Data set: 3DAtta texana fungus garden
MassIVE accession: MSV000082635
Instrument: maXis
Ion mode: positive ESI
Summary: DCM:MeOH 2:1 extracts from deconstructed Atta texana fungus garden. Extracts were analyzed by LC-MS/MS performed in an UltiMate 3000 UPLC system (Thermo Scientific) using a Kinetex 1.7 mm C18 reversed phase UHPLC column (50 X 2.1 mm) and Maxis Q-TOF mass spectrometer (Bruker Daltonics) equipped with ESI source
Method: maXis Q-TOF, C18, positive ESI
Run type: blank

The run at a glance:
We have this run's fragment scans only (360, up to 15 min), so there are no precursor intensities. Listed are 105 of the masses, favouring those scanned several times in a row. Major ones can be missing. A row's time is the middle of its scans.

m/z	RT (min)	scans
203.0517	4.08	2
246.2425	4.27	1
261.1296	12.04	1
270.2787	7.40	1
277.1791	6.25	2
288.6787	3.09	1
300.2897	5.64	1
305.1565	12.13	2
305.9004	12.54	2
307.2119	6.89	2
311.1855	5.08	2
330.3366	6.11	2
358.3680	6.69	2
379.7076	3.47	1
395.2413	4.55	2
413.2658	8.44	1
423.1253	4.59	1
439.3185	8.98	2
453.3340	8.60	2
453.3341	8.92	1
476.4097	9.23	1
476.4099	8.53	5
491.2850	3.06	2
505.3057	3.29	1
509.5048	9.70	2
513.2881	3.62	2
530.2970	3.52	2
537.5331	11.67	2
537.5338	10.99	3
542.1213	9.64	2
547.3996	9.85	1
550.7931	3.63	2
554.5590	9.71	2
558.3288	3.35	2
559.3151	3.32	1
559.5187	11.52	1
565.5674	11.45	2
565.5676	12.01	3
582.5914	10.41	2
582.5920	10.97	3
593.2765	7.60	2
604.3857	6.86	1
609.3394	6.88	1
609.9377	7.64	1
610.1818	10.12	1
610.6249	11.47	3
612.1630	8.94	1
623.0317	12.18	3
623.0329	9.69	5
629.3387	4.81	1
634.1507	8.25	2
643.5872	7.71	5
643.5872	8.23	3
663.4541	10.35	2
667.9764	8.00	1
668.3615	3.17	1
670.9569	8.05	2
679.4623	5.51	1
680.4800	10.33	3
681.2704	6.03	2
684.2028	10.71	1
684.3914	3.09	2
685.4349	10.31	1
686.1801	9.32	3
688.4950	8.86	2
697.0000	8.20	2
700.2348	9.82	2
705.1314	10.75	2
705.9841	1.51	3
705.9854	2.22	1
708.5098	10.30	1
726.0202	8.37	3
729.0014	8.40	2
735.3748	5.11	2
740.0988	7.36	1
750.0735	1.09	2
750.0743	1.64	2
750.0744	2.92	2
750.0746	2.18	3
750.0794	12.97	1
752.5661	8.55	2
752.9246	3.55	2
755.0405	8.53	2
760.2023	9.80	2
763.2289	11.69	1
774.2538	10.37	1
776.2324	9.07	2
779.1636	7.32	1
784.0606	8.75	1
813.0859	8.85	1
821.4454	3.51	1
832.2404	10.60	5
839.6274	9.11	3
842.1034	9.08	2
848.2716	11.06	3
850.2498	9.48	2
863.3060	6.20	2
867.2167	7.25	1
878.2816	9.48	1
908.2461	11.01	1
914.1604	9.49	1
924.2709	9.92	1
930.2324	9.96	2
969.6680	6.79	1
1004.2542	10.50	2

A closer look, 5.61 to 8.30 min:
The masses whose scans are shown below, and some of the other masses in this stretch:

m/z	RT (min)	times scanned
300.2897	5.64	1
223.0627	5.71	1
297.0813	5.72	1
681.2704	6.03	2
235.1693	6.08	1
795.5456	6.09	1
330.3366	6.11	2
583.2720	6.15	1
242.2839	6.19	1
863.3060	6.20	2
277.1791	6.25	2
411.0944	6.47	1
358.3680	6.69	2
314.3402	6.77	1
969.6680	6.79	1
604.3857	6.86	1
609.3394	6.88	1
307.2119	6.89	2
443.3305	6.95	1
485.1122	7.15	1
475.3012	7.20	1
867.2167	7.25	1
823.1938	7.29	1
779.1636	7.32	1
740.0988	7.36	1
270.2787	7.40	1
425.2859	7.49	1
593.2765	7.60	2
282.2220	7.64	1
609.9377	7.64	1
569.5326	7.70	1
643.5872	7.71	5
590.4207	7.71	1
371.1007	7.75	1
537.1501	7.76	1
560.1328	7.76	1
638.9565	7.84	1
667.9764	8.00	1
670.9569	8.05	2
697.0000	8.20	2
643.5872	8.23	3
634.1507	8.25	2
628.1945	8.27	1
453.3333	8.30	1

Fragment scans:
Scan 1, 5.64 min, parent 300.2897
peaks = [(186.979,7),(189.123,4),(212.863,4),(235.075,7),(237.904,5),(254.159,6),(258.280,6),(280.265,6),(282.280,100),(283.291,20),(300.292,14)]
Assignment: The ion is C18H38NO2+.
Peak formulas, by exact mass: m/z 258.280 C16H36NO+ (C2H2O lost); m/z 282.280 C18H36NO+ (H2O lost); m/z 300.292 C18H38NO2+ (precursor)

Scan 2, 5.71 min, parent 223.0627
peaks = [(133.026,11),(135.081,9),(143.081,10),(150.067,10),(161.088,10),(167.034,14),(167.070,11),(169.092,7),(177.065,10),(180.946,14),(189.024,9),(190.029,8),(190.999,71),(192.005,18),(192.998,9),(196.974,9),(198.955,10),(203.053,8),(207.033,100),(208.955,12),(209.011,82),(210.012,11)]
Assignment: Low-mass fragments fit 143.081 C6H11N2O2+, 135.081 C9H11O+. No formula scored well. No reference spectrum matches.

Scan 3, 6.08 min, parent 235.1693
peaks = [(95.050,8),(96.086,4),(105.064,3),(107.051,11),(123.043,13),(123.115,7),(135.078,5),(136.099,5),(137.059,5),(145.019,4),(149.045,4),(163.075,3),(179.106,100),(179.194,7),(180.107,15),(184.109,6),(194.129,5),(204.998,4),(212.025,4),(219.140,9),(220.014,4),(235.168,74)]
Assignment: Tentative composition C15H23O2+. This spectrum alone may not be enough to confirm it.
Ranked candidates for C15H22O2 [M+H]+: 3,5-Ditert-butyl-4-hydroxybenzaldehyde, CC(C)(C)c1cc(C=O)cc(C(C)(C)C)c1O (0.49); 3,5-Di-tert-butylsalicylaldehyde, CC(C)(C)c1cc(C=O)c(O)c(C(C)(C)C)c1 (0.03); other (0.48)
Peak formulas, by exact mass: m/z 137.059 C8H9O2+ (C7H14 lost); m/z 179.106 C11H15O2+ (C4H8 lost); m/z 235.168 C15H23O2+ (precursor)

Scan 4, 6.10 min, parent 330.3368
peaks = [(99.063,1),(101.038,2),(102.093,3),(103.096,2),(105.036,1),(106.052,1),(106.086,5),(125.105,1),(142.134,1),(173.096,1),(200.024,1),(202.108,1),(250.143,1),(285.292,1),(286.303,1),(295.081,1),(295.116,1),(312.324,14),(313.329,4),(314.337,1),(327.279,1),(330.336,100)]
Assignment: Ion C20H44NO2+, likely [M+H]+ of C20H43NO2; structure open.
Peak formulas, by exact mass: m/z 106.086 C4H12NO2+; m/z 312.324 C20H42NO+ (H2O lost); m/z 330.336 C20H44NO2+ (precursor)

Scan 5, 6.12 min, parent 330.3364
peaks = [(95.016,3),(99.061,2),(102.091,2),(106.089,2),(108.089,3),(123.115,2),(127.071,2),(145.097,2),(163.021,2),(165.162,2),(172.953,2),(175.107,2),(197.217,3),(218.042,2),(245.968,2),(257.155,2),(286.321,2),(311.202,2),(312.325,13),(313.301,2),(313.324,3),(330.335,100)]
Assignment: The ion is C20H44NO2+.

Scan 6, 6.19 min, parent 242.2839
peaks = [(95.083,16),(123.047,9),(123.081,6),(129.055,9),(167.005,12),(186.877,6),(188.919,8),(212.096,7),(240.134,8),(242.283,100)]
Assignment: The ion is C16H36N+.

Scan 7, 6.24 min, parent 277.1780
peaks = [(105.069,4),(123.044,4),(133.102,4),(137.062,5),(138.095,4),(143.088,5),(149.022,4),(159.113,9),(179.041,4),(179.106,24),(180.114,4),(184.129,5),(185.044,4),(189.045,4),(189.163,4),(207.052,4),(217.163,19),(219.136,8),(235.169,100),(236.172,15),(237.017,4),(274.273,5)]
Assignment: Candidate ion formulas, none certain: C17H25O3+ 0.21. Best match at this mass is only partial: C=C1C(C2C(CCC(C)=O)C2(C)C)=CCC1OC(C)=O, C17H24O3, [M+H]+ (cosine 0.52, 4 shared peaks).

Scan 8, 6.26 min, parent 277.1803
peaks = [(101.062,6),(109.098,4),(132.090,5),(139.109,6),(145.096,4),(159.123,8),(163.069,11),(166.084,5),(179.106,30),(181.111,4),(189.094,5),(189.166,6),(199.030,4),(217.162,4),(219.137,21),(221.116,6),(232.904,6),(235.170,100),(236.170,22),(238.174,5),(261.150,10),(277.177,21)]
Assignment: Neutral losses: C2H2O to 235.170. Candidate ion formulas, none certain: C17H25O3+ 0.61. Assuming C17H25O3+: fragment formulas: 261.150 C16H21O3+, 235.170 C15H23O2+, 221.116 C13H17O3+, 219.137 C14H19O2+, 179.106 C11H15O2+. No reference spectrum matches.

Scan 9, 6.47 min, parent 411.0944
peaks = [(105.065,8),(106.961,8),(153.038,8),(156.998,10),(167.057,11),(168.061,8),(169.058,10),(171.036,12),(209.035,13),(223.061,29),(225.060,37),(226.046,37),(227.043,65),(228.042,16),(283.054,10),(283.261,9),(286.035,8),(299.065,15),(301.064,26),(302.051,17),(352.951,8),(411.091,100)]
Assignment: Low-mass fragments fit 105.065 C3H9N2O2+. No formula scored well. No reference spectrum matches.

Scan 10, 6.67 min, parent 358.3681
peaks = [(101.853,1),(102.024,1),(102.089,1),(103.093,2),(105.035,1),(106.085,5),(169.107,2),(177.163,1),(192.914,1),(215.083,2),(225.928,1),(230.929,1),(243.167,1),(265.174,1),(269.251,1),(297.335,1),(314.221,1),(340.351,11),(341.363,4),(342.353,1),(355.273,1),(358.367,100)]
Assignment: Tentative composition C22H48NO2+.

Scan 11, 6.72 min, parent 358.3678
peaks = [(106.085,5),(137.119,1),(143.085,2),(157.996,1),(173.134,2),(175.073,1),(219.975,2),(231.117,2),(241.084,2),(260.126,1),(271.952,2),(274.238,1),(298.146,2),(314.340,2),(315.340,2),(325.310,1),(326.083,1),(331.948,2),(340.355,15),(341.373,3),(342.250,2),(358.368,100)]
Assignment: The ion is C22H48NO2+.

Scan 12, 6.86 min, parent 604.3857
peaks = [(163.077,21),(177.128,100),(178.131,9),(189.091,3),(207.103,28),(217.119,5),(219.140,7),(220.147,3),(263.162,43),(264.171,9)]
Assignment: Likely Cc1cc(CCC(=O)OCCOCCOCCOC(=O)CCc2cc(C)c(O)c(C(C)(C)C)c2)cc(C(C)(C)C)c1O (C34H50O8, [M+NH4]+). Class: Benzene and substituted derivatives.
Ranked candidates for C34H50O8 [M+NH4]+: Cc1cc(CCC(=O)OCCOCCOCCOC(=O)CCc2cc(C)c(O)c(C(C)(C)C)c2)cc(C(C)(C)C)c1O (0.80); other (0.20)
Peak formulas, by exact mass: m/z 177.128 C12H17O+ (piece *Cc1cc(C)c(O)c(C(C)(C)C)c1); m/z 207.103 C12H15O3+; m/z 263.162 C16H23O3+ (piece *CCOC(=O)CCc1cc(C)c(O)c(C(C)(C)C)c1)

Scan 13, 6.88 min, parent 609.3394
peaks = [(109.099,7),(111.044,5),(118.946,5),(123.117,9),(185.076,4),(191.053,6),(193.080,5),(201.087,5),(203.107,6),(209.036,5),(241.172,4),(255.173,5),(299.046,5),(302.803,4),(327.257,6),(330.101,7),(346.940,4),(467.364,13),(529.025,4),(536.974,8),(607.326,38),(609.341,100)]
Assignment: Appears at about the same time as scan 12, and the two masses fit one molecule, C34H50O8, as [M+NH4]+ there and [M+Na]+ here. The ion is then C34H50NaO8+.

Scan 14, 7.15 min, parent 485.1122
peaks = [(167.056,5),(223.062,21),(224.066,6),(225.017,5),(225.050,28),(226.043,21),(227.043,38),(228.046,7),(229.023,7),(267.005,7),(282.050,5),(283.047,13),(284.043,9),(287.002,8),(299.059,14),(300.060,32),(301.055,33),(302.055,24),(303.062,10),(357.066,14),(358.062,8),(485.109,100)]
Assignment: Likely siloxane background ion.

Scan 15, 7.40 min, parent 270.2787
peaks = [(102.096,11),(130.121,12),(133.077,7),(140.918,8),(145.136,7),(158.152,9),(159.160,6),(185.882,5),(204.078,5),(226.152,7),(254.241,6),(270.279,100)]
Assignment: Tentative composition C17H36NO+.

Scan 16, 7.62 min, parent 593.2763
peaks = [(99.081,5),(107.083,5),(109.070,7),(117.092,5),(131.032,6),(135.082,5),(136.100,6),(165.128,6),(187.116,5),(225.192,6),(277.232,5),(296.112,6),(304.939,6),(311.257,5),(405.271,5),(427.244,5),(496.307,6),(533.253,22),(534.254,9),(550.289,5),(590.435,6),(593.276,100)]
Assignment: Neutral losses: C2H4O2 to 533.253. Low-mass fragments fit 117.092 C6H13O2+, 99.081 C6H11O+. No formula scored well. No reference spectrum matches.

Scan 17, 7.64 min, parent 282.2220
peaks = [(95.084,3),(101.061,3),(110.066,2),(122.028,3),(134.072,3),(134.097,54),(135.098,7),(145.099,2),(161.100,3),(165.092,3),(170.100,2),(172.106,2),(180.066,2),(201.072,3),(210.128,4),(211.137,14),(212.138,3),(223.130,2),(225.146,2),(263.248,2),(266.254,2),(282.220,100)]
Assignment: Low-mass fragments fit 134.097 C9H12N+. Candidate ion formulas, none certain: C20H28N+ 0.11. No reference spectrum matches.

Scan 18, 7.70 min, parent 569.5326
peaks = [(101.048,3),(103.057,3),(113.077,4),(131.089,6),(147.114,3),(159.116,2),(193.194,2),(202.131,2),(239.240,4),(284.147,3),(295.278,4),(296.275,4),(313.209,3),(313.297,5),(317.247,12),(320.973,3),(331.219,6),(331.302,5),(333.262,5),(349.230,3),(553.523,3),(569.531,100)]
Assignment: Low-mass fragments fit 159.116 C12H15+. No formula scored well. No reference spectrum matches.

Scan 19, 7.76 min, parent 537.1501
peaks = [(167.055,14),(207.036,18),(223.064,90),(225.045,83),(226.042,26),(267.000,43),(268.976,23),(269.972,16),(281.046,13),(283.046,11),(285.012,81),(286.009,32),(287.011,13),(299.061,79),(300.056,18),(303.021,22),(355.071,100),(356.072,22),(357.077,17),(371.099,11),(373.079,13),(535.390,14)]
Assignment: Likely siloxane background ion.

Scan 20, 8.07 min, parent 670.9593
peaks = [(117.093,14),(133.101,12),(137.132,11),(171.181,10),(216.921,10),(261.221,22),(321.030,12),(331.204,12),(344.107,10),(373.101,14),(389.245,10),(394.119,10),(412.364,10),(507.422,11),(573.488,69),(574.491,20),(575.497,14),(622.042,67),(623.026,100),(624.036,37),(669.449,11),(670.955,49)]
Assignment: Low-mass fragments fit 137.132 C10H17+, 133.101 C10H13+. No formula scored well. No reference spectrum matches.

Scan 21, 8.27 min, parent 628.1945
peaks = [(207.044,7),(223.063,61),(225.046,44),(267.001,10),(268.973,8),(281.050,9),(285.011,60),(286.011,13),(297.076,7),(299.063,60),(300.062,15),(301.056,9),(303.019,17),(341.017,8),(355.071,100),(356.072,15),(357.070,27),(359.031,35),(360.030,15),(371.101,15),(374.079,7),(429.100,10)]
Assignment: Likely siloxane background ion.

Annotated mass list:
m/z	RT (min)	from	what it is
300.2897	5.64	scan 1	C18H38NO2+
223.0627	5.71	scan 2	no label
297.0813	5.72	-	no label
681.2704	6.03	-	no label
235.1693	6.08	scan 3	tentatively C15H23O2+
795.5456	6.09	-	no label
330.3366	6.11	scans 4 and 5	probably C20H43NO2 [M+H]+
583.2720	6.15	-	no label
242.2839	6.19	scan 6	probably C16H36N+
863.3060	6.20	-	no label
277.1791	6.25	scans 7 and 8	no label
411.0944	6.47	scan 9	no label
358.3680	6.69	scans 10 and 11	tentatively C22H48NO2+
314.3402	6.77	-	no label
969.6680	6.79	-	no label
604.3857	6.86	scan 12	likely Cc1cc(CCC(=O)OCCOCCOCCOC(=O)CCc2cc(C)c(O)c(C(C)(C)C)c2)cc(C(C)(C)C)c1O, C34H50O8 [M+NH4]+, usually a lab contaminant
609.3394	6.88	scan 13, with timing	probably [M+Na]+ of the molecule that gives 604.3857 (C34H50O8), usually a lab contaminant
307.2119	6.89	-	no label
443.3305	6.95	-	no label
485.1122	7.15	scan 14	probably a siloxane background ion
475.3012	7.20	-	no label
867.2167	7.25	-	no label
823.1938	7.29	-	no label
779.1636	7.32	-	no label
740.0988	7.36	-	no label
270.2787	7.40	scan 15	tentatively C17H36NO+
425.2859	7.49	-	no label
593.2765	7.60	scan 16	no label
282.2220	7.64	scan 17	no label
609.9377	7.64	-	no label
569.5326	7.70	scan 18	no label
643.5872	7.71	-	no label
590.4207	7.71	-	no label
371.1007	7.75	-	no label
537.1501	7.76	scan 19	probably a siloxane background ion
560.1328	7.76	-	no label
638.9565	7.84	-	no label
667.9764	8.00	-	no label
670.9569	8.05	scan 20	no label
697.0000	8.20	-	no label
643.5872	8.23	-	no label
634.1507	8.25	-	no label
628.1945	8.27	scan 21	probably a siloxane background ion
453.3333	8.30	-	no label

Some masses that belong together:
- At 6.86 min, 2 masses probably come from one molecule, likely Cc1cc(CCC(=O)OCCOCCOCCOC(=O)CCc2cc(C)c(O)c(C(C)(C)C)c2)cc(C(C)(C)C)c1O (C34H50O8), usually a lab contaminant: 604.3857 [M+NH4]+ and 609.3394 [M+Na]+.